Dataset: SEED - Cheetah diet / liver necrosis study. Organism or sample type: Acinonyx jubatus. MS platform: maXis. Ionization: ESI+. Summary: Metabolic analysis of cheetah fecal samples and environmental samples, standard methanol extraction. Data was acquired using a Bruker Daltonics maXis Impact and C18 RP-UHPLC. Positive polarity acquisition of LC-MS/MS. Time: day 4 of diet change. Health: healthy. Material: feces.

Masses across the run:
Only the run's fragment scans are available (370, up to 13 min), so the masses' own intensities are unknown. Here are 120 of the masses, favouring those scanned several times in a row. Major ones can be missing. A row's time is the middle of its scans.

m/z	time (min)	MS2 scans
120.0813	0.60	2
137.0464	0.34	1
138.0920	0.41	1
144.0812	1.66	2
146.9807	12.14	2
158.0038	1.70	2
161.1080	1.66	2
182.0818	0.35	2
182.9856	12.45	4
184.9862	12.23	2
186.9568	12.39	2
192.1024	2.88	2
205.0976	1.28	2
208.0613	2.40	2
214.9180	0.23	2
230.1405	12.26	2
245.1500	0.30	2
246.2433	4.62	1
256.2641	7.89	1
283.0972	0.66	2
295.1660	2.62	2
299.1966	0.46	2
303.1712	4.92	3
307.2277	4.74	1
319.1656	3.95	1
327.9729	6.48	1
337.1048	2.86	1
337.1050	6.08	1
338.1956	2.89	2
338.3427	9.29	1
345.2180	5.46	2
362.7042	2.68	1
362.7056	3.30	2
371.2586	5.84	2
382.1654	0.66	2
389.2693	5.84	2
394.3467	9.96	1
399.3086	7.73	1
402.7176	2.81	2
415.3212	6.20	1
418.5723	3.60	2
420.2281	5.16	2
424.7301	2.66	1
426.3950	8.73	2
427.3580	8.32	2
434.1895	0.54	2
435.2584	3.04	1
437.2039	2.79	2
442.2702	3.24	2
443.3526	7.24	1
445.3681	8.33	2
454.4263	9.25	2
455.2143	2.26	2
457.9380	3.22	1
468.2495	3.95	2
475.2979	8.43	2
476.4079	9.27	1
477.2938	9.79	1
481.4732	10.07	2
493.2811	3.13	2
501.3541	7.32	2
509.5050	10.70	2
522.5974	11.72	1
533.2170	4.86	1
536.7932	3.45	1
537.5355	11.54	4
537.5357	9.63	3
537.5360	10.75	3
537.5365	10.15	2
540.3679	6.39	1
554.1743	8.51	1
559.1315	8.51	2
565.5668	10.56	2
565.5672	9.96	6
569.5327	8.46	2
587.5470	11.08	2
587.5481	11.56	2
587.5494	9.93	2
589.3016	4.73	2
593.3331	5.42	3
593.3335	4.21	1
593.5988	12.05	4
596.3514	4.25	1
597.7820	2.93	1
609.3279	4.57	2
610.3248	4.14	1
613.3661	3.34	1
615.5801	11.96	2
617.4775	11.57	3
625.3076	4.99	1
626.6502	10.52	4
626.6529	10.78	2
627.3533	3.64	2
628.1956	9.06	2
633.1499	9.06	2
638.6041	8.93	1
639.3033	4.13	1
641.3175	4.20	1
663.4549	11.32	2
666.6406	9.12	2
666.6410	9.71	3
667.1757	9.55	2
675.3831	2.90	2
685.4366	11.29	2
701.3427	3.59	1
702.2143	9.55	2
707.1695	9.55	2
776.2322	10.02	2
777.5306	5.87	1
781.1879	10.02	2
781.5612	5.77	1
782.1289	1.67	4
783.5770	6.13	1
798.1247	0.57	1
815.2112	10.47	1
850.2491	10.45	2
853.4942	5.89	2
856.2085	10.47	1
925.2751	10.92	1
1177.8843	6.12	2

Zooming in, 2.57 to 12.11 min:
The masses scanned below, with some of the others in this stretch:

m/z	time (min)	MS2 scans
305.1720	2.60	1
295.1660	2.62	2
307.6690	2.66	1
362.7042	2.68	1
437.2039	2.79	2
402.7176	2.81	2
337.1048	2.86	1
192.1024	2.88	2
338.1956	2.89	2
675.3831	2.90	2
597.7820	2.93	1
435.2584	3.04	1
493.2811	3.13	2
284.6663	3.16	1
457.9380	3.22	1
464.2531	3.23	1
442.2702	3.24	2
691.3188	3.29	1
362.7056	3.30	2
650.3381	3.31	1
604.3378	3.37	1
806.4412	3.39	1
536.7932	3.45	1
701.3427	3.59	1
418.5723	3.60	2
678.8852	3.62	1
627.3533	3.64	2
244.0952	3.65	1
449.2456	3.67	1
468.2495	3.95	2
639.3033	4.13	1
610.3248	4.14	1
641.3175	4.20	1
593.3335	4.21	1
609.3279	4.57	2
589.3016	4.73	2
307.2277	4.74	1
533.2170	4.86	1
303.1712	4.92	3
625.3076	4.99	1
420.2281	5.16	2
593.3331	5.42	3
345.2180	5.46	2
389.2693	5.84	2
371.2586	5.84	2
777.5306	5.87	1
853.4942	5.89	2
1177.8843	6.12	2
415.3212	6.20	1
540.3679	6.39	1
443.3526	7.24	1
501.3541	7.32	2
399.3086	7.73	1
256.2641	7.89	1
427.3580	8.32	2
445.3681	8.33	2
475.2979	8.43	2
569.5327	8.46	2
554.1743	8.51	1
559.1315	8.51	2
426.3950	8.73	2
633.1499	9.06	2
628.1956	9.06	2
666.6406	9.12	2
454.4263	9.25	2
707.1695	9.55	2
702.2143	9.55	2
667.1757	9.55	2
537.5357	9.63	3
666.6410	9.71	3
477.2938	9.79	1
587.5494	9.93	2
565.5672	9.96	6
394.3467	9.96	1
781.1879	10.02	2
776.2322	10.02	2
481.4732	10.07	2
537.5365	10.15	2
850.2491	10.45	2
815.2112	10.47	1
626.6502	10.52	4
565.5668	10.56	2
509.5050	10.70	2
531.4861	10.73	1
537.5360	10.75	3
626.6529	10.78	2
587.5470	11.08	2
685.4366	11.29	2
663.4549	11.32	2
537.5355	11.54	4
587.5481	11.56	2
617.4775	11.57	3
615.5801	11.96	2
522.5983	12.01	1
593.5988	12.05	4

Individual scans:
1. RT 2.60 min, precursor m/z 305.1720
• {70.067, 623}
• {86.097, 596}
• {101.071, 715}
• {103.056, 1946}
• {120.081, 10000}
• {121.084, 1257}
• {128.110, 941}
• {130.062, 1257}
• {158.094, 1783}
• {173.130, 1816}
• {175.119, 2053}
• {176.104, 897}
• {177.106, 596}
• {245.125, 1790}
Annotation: Mass differences fit C5H8O4 to 173.130. By mass alone: 120.081 C8H10N+, 101.071 C4H9N2O+, 86.097 C5H12N+. Often a marker: 120.081 (phenylalanine immonium); isomers are possible. Formula: undetermined. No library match.

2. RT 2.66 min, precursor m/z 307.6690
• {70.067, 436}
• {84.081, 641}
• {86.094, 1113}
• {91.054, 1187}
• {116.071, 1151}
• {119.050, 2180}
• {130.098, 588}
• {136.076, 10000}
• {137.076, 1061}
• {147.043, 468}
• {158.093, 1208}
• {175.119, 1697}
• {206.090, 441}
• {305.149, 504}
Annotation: By mass alone: 84.081 C5H10N+. Formula: undetermined. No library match.

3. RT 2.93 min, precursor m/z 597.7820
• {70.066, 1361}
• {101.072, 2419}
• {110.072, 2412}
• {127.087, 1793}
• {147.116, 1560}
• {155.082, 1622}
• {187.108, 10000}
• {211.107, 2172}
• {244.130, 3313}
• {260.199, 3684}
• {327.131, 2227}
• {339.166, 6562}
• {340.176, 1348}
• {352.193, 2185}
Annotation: By mass alone: 155.082 C7H11N2O2+, 127.087 C6H11N2O+, 101.072 C4H9N2O+, 70.066 C4H8N+. Formula: undetermined. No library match.

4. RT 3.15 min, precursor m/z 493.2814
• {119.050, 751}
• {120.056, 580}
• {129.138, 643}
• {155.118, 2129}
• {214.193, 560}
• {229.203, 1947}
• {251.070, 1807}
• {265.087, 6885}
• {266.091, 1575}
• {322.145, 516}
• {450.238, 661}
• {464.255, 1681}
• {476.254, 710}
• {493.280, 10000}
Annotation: Tentatively O=C1C2c3cc(ccc3OC2c2ccc(O)cc2)C2CC(O)=NCCCN1CCCCNCCCN2 or a related isomer (C28H36N4O4, [M+H]+).
Peaks: 119.050 C8H7O+; 120.056 C6H6N3+; 129.138 C7H17N2+; 155.118 C8H15N2O+; 214.193 C11H24N3O+; 229.203 C11H25N4O+; 265.087 C17H13O3+; 322.145 C20H20NO3+; 464.255 C27H34N3O4+; 493.280 precursor
Chance of each structure for C28H36N4O4 [M+H]+: O=C1C2c3cc(ccc3OC2c2ccc(O)cc2)C2CC(O)=NCCCN1CCCCNCCCN2, p=0.35; O=C1CC2NCCCNCCCCN(CCCN1)C(=O)C=Cc1ccc(O)c(c1)Oc1ccc2cc1, p=0.12; O=C1CC2NCCCNCCCCN(CCCN1)C(=O)C1c3c(cccc32)OC1c1ccc(O)cc1, p=0.11; O=C1CC2NCCCCNCCCN(CCCN1)C(=O)C1c3cc2ccc3OC1c1ccc(O)cc1, p=0.06; other, p=0.36

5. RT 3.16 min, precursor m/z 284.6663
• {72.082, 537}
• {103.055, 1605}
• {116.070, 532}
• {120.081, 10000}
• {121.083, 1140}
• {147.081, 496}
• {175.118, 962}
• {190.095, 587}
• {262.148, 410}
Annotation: By mass alone: 72.082 C4H10N+. Formula: undetermined. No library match.

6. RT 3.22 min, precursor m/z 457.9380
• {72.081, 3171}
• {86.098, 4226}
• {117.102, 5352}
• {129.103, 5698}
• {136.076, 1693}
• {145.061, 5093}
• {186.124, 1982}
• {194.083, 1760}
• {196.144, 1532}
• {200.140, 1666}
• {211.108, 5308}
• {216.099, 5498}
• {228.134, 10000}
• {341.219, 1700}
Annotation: By mass alone: 145.061 C5H9N2O3+, 136.076 C8H10NO+, 129.103 C6H13N2O+, 117.102 C5H13N2O+, 72.081 C4H10N+. Often a marker: 136.076 (tyrosine immonium); isomers are possible. Formula: undetermined. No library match.

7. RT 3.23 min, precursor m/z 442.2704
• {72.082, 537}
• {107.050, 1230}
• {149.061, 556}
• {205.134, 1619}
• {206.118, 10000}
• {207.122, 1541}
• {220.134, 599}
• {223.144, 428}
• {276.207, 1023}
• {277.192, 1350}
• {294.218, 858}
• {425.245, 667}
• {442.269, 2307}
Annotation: Likely formula C25H35N3O4 ([M+H]+, ion C25H36N3O4+). Class: Phenols.
Peaks: 72.082 C4H10N+; 107.050 C7H7O+; 149.061 C9H9O2+; 205.134 C12H17N2O+; 206.118 C12H16NO2+; 220.134 C13H18NO2+; 277.192 C16H25N2O2+; 294.218 C16H28N3O2+; 425.245 C25H33N2O4+; 442.269 precursor
Chance of each structure for C25H35N3O4 [M+H]+: NCCCCN(CCCNC(=O)CCc1ccc(O)cc1)C(=O)CCc1ccc(O)cc1 (in silico), p=0.11; O=C(CCc1ccc(O)cc1)NCCCCNCCCNC(=O)CCc1ccc(O)cc1 (in silico), p=0.05; other, p=0.84

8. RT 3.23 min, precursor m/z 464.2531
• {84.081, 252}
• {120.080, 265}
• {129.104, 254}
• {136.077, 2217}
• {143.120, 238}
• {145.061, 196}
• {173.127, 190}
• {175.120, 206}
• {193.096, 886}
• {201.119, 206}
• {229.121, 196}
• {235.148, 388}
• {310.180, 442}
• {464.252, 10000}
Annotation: Elutes with scan 7, and together they fit one molecule, C25H35N3O4, as [M+H]+ there and [M+Na]+ here. Going by this scan only: Likely formula C22H33N5O6 ([M+H]+, ion C22H34N5O6+). A better scan would help confirm this.
Peaks: 84.081 C5H10N+; 136.077 C8H10NO+; 145.061 C5H9N2O3+; 175.120 C6H15N4O2+; 193.096 C8H11N5O+•; 464.252 precursor
Chance of each structure for C22H33N5O6 [M+H]+: CC(C)CC(N)C(=O)NC(CCC(N)=O)C(=O)NCC(=O)NC(Cc1ccccc1)C(=O)O (in silico), p=0.16; other, p=0.84

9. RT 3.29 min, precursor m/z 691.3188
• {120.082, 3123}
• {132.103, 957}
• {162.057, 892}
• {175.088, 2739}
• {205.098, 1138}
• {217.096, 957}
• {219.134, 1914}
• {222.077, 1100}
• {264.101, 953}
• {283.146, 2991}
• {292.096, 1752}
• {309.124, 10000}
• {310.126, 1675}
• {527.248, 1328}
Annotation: Tentative composition C33H47N4O12+.
Peaks: 120.082 C8H10N+; 132.103 C6H14NO2+; 175.088 C10H11N2O+; 205.098 C11H13N2O2+; 219.134 C9H19N2O4+; 222.077 C11H12NO4+; 283.146 C17H19N2O2+; 309.124 C18H17N2O3+

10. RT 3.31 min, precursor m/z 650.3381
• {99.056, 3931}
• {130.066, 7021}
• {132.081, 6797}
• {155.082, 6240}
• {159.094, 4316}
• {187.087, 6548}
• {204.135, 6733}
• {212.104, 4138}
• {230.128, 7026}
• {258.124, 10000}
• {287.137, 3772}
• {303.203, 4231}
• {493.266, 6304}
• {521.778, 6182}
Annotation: By mass alone: 155.082 C7H11N2O2+, 132.081 C9H10N+, 130.066 C9H8N+, 99.056 C4H7N2O+. Often a marker: 130.066 (indole methylene); isomers are possible. Formula: undetermined. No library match.

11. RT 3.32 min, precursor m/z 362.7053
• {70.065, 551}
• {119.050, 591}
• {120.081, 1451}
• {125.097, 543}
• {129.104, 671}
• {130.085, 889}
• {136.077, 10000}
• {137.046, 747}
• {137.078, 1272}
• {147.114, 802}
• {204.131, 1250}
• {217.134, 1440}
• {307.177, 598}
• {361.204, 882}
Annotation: By mass alone: 136.077 C8H10NO+, 125.097 C8H13O+, 120.081 C8H10N+, 70.065 C4H8N+. Often a marker: 136.077 (tyrosine immonium); isomers are possible. Formula: undetermined. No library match.

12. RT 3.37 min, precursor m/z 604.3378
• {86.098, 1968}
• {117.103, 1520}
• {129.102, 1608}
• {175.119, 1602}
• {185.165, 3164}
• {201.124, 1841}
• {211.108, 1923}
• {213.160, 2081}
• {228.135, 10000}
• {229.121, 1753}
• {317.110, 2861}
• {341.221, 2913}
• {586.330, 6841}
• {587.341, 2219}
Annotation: Mass differences fit H2O to 586.330. By mass alone: 117.103 C5H13N2O+. Formula: undetermined. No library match.

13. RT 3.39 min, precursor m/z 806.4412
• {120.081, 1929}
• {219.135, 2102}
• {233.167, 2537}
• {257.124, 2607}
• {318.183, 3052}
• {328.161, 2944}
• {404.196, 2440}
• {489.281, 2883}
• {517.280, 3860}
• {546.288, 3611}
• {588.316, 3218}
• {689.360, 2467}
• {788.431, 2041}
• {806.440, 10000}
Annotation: Tentative composition C37H60N9O11+. A better scan would help confirm this.
Peaks: 120.081 C8H10N+; 219.135 C9H19N2O4+; 257.124 C9H21O8+; 318.183 C17H24N3O3+; 788.431 C37H58N9O10+; 806.440 precursor

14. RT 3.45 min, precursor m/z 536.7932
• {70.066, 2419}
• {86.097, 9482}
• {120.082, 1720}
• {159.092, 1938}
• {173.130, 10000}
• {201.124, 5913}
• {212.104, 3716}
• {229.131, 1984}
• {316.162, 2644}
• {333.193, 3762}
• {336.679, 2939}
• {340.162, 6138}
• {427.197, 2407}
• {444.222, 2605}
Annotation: By mass alone: 159.092 C10H11N2+, 120.082 C8H10N+, 86.097 C5H12N+. Often a marker: 159.092 (tryptophan immonium), 120.082 (phenylalanine immonium), 86.097 (leucine or isoleucine immonium); isomers are possible. Formula: undetermined. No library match.

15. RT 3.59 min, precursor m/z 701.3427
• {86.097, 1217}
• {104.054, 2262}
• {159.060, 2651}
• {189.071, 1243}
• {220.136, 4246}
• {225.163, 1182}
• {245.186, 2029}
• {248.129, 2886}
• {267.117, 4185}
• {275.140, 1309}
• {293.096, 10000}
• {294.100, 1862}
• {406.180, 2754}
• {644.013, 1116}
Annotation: By mass alone: 86.097 C5H12N+. Formula: undetermined. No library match.

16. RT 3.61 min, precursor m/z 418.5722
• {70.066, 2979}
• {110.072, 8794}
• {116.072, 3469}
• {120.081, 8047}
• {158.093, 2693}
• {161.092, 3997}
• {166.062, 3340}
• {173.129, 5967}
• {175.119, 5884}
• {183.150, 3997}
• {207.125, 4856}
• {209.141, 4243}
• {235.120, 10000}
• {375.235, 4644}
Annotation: By mass alone: 173.129 C8H17N2O2+, 161.092 C6H13N2O3+, 158.093 C6H12N3O2+, 120.081 C8H10N+, 116.072 C5H10NO2+, 110.072 C5H8N3+, 70.066 C4H8N+. Often a marker: 120.081 (phenylalanine immonium), 110.072 (histidine immonium), 70.066 (proline immonium); isomers are possible. Formula: undetermined. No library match.

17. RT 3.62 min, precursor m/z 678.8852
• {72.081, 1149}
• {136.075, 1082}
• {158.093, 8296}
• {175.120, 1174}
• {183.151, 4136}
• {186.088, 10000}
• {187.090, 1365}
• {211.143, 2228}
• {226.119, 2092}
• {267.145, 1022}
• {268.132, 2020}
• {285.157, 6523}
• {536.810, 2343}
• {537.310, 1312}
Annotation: By mass alone: 158.093 C6H12N3O2+, 72.081 C4H10N+. Formula: undetermined. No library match.

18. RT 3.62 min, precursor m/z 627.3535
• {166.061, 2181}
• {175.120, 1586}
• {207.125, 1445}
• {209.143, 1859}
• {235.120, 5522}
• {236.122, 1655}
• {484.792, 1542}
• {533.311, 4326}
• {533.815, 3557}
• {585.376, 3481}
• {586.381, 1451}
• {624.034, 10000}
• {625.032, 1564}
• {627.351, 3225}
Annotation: Formula: undetermined. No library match.

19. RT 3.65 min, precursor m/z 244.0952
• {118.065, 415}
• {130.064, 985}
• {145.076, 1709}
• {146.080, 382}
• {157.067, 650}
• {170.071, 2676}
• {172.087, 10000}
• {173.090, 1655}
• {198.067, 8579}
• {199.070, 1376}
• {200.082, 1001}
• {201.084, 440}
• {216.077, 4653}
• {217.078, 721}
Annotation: By mass alone: 172.087 C10H10N3+, 170.071 C10H8N3+. Formula: undetermined. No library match.

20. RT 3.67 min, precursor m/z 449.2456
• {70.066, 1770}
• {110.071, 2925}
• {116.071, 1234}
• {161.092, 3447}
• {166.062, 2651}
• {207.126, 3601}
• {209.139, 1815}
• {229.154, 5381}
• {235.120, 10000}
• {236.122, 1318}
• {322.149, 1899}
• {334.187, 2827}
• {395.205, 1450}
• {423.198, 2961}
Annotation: Probably not a sample metabolite as such: magnesium adduct ion, MgC17H37N4O8+.

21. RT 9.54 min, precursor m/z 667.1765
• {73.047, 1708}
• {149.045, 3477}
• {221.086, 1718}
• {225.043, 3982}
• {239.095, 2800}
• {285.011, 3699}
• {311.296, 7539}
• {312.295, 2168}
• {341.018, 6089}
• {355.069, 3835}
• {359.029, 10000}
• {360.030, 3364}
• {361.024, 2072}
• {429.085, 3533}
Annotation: Likely siloxane background ion.

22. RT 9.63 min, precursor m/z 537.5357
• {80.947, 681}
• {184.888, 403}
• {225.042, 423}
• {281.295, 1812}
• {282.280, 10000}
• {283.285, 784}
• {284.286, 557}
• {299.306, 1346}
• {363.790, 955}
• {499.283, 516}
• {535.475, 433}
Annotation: Tentatively N-[2-(hexadecanoylamino)ethyl]hexadecanamide, CCCCCCCCCCCCCCCC(=O)NCCNC(=O)CCCCCCCCCCCCCCC or a related isomer (C34H68N2O2, [M+H]+). Class: Fatty Acyls. A better scan would help confirm this.
Peaks: 281.295 C18H37N2+; 282.280 C18H36NO+; 299.306 C18H39N2O+

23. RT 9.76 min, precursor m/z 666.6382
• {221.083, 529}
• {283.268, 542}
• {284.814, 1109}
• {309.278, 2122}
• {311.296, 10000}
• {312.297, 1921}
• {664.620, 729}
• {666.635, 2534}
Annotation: Tentative composition C42H84NO4+.
Peaks: 311.296 C20H39O2+; 666.635 precursor

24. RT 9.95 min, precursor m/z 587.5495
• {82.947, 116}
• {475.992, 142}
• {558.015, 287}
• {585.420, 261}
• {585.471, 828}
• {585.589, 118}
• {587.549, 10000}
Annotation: Ion formula C36H72N2NaO2+; adduct and structure open. This ion alone may not settle the call.

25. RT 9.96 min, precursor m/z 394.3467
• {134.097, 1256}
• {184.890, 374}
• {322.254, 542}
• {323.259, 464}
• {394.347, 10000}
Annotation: Tentatively DODPA, CC(C)(C)CC(C)(C)c1ccc(Nc2ccc(C(C)(C)CC(C)(C)C)cc2)cc1 (C28H43N, [M+H]+). Class: Benzene and substituted derivatives.
Peaks: 134.097 C9H12N+; 322.254 C23H32N+; 394.347 precursor
Chance of each structure for C28H43N [M+H]+: DODPA, CC(C)(C)CC(C)(C)c1ccc(Nc2ccc(C(C)(C)CC(C)(C)C)cc2)cc1, p=0.55; CCCCCC(C)(C)c1ccc(Nc2ccc(C(C)(C)CCCCC)cc2)cc1, p=0.07; CCC(C)(C)C(C)(C)c1ccc(Nc2ccc(C(C)(C)C(C)(C)CC)cc2)cc1, p=0.03; other, p=0.35

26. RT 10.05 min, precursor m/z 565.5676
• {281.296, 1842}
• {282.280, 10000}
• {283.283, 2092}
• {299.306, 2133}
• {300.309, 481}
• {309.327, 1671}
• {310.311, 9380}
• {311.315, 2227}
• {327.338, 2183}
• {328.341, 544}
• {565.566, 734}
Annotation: [M+H]+ of C36H72N2O2; probably N-[2-(hexadecanoylamino)ethyl]octadecanamide, CCCCCCCCCCCCCCCCCC(=O)NCCNC(=O)CCCCCCCCCCCCCCC or a near isomer. Class: Fatty Acyls.
Peaks: 281.296 C18H37N2+; 282.280 C18H36NO+; 299.306 C18H39N2O+; 309.327 C20H41N2+; 310.311 C20H40NO+; 327.338 C20H43N2O+; 565.566 precursor

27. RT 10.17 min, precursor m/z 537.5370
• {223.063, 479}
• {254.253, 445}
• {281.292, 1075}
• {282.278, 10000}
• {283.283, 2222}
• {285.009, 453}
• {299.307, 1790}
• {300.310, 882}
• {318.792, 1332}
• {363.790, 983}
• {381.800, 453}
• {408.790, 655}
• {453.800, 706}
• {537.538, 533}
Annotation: Ion formula C34H69N2O2+; adduct and structure open.

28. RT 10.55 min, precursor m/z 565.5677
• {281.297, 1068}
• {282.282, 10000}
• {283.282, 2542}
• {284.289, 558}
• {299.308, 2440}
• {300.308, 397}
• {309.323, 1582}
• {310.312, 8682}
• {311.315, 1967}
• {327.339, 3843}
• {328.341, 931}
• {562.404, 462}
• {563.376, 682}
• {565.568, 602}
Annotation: Tentative composition C36H73N2O2+. This spectrum alone may not be enough to confirm it.

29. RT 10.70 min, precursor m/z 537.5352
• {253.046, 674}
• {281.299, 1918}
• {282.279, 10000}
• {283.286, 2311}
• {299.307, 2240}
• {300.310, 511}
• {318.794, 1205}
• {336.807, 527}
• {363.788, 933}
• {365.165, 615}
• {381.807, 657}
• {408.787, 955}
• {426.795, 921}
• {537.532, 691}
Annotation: Tentatively N-[2-(hexadecanoylamino)ethyl]hexadecanamide, CCCCCCCCCCCCCCCC(=O)NCCNC(=O)CCCCCCCCCCCCCCC or a related isomer (C34H68N2O2, [M+H]+). Class: Fatty Acyls.
Peaks: 282.279 C18H36NO+; 299.307 C18H39N2O+; 537.532 precursor

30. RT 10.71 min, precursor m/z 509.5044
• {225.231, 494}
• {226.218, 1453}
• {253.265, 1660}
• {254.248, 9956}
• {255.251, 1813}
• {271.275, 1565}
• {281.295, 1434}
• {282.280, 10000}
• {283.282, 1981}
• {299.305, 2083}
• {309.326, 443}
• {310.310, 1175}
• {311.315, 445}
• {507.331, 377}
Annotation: Tentatively N-[2-(tetradecanoylamino)ethyl]hexadecanamide, CCCCCCCCCCCCCCCC(=O)NCCNC(=O)CCCCCCCCCCCCC or a related isomer (C32H64N2O2, [M+H]+).
Peaks: 226.218 C14H28NO+; 253.265 C16H33N2+; 254.248 C16H32NO+; 271.275 C16H35N2O+; 282.280 C18H36NO+; 310.310 C20H40NO+

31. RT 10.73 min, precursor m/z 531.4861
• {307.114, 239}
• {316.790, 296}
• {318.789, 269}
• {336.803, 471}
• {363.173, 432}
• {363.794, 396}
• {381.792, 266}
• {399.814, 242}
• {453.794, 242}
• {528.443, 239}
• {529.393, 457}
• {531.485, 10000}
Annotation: Appears at about the same time as scan 30, and together they fit one molecule, C32H64N2O2, as [M+H]+ there and [M+Na]+ here. So this ion is probably C32H64N2NaO2+.

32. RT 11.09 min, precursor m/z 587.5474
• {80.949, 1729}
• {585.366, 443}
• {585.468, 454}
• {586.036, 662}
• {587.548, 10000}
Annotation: Likely inorganic or metal-containing ion. A better scan would help confirm this.

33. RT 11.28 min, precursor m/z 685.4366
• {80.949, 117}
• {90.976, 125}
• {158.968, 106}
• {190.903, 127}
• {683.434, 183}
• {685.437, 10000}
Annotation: Ion formula C42H63NaO4P+; adduct and structure open. This ion alone may not settle the call.

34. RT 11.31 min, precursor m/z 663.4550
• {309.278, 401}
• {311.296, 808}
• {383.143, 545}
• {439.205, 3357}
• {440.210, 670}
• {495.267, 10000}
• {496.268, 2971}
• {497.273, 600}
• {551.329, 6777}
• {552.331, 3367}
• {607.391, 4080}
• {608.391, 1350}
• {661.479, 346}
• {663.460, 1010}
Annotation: [M+H]+, C42H63O4P, CC(C)(C)c1ccc(OP(=O)(Oc2ccc(C(C)(C)C)cc2C(C)(C)C)Oc2ccc(C(C)(C)C)cc2C(C)(C)C)c(C(C)(C)C)c1, Tris(2,4-di-tert-butylphenyl)phosphate [level 2]. Belongs to Organic phosphoric acids and derivatives.
Peaks: 383.143 C22H24O4P+; 439.205 C26H32O4P+; 495.267 C30H40O4P+; 551.329 C34H48O4P+; 607.391 C38H56O4P+; 663.460 precursor

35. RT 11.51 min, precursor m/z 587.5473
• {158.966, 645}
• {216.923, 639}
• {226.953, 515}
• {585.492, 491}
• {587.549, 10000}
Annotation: Likely inorganic or metal-containing ion.

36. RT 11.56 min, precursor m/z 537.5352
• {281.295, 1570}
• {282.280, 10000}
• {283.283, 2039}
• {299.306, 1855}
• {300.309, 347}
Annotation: Tentatively N-[2-(hexadecanoylamino)ethyl]hexadecanamide, CCCCCCCCCCCCCCCC(=O)NCCNC(=O)CCCCCCCCCCCCCCC or a related isomer (C34H68N2O2, [M+H]+).
Peaks: 281.295 C18H37N2+; 282.280 C18H36NO+; 299.306 C18H39N2O+

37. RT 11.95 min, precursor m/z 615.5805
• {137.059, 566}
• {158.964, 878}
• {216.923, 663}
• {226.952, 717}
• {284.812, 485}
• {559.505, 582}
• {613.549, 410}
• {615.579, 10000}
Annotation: Ion formula C38H76N2NaO2+; adduct and structure open. This ion alone may not settle the call.

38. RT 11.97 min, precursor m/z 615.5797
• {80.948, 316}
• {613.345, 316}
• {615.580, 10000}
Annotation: Likely inorganic or metal-containing ion. A better scan would help confirm this.

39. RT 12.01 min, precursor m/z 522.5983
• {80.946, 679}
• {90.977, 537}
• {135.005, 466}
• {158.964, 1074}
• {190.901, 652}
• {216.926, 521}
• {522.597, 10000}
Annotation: Likely inorganic or metal-containing ion.

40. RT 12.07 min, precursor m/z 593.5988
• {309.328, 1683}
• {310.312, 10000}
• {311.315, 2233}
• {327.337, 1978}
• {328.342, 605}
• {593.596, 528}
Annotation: [M+H]+ of C38H76N2O2; probably CCCCCCCCCCCCCCCCCC(=O)NCCNC(=O)CCCCCCCCCCCCCCCCC or a near isomer. Class: Fatty Acyls.
Peaks: 309.328 C20H41N2+; 310.312 C20H40NO+; 327.337 C20H43N2O+; 593.596 precursor

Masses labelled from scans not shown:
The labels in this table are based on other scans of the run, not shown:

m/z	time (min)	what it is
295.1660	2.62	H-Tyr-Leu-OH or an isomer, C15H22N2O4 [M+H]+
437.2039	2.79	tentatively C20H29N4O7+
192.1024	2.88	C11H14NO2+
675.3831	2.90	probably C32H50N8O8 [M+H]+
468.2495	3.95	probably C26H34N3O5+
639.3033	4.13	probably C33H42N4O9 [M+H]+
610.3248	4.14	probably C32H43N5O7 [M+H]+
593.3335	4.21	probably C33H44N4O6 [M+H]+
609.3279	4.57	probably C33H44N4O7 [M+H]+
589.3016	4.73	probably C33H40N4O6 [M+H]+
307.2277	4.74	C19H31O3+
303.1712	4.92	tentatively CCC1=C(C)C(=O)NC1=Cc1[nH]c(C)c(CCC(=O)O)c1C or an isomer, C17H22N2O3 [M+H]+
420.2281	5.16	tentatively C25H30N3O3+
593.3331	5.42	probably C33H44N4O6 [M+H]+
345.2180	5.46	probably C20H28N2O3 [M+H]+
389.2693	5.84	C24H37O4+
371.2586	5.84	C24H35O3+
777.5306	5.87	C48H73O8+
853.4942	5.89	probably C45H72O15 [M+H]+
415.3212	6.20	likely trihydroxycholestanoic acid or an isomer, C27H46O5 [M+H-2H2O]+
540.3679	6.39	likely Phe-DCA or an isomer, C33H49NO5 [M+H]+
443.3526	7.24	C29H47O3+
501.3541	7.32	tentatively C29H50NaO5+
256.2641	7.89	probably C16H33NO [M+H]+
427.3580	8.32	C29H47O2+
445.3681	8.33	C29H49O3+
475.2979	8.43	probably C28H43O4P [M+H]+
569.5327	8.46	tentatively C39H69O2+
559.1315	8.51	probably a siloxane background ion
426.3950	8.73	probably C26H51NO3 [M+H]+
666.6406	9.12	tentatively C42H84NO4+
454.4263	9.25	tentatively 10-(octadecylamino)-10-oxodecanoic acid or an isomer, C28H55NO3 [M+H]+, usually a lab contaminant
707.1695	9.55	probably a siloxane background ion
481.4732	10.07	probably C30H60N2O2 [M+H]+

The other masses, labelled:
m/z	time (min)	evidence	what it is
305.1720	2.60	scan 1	unassigned
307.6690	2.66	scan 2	unassigned
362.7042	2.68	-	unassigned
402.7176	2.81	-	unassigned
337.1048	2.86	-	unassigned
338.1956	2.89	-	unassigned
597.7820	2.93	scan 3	unassigned
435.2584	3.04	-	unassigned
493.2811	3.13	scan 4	tentatively O=C1C2c3cc(ccc3OC2c2ccc(O)cc2)C2CC(O)=NCCCN1CCCCNCCCN2 or an isomer, C28H36N4O4 [M+H]+
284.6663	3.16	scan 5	unassigned
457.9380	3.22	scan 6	unassigned
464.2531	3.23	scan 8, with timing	probably C22H33N5O6 [M+H]+, though it may just be [M+Na]+ of the molecule that gives 442.2702 (C25H35N3O4)
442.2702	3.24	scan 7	probably C25H35N3O4 [M+H]+
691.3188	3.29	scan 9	tentatively C33H47N4O12+
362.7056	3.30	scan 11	unassigned
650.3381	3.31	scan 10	unassigned
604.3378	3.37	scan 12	unassigned
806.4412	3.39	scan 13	tentatively C37H60N9O11+
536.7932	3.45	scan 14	unassigned
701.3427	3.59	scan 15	unassigned
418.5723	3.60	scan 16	unassigned
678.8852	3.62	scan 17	unassigned
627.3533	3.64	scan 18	unassigned
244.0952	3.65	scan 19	unassigned
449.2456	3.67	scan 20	probably a magnesium adduct ion
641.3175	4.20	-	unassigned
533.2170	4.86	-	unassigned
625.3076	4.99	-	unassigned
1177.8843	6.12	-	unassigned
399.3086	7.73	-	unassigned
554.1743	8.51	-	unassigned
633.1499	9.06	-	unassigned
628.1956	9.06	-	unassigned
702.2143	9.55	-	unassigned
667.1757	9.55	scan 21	probably a siloxane background ion
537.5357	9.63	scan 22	tentatively N-[2-(hexadecanoylamino)ethyl]hexadecanamide or an isomer, C34H68N2O2 [M+H]+, usually a lab contaminant
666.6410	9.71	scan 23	tentatively C42H84NO4+
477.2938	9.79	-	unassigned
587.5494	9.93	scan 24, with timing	probably [M+Na]+ of the molecule that gives 565.5672 (likely N-[2-(hexadecanoylamino)ethyl]octadecanamide or an isomer), usually a lab contaminant
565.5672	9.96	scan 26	likely N-[2-(hexadecanoylamino)ethyl]octadecanamide or an isomer, C36H72N2O2 [M+H]+, usually a lab contaminant
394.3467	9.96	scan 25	tentatively DODPA, C28H43N [M+H]+, usually a lab contaminant
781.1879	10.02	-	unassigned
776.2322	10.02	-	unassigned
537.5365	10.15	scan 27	probably C34H69N2O2+
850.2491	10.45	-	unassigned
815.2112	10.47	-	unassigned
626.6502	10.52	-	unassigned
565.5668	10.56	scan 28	tentatively C36H73N2O2+
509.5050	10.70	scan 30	tentatively N-[2-(tetradecanoylamino)ethyl]hexadecanamide or an isomer, C32H64N2O2 [M+H]+, usually a lab contaminant
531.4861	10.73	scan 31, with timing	probably [M+Na]+ of the molecule that gives 509.5050 (C32H64N2O2), usually a lab contaminant
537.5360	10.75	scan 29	tentatively N-[2-(hexadecanoylamino)ethyl]hexadecanamide or an isomer, C34H68N2O2 [M+H]+, usually a lab contaminant
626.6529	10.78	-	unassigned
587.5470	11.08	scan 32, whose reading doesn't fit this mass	unassigned
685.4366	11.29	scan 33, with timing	probably [M+Na]+ of the molecule that gives 663.4549 (putatively Tris(2,4-di-tert-butylphenyl)phosphate), usually a lab contaminant
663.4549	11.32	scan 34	putatively Tris(2,4-di-tert-butylphenyl)phosphate, C42H63O4P [M+H]+, usually a lab contaminant
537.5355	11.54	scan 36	tentatively N-[2-(hexadecanoylamino)ethyl]hexadecanamide or an isomer, C34H68N2O2 [M+H]+, usually a lab contaminant
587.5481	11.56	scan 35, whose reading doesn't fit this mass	unassigned
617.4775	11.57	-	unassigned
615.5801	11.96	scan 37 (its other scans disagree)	probably C38H76N2NaO2+
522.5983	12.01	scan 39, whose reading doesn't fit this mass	unassigned
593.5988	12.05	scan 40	likely CCCCCCCCCCCCCCCCCC(=O)NCCNC(=O)CCCCCCCCCCCCCCCCC or an isomer, C38H76N2O2 [M+H]+, usually a lab contaminant

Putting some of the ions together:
- At 9.96 min, 2 masses probably come from one molecule, likely N-[2-(hexadecanoylamino)ethyl]octadecanamide or an isomer (C36H72N2O2), usually a lab contaminant: 565.5672 [M+H]+ and 587.5494 [M+Na]+.
- At 10.70 min, 2 masses probably come from one molecule, tentatively N-[2-(tetradecanoylamino)ethyl]hexadecanamide or an isomer (C32H64N2O2), usually a lab contaminant: 509.5050 [M+H]+ and 531.4861 [M+Na]+.
- At 11.32 min, 2 masses probably come from one molecule, putatively Tris(2,4-di-tert-butylphenyl)phosphate (C42H63O4P), usually a lab contaminant: 663.4549 [M+H]+ and 685.4366 [M+Na]+.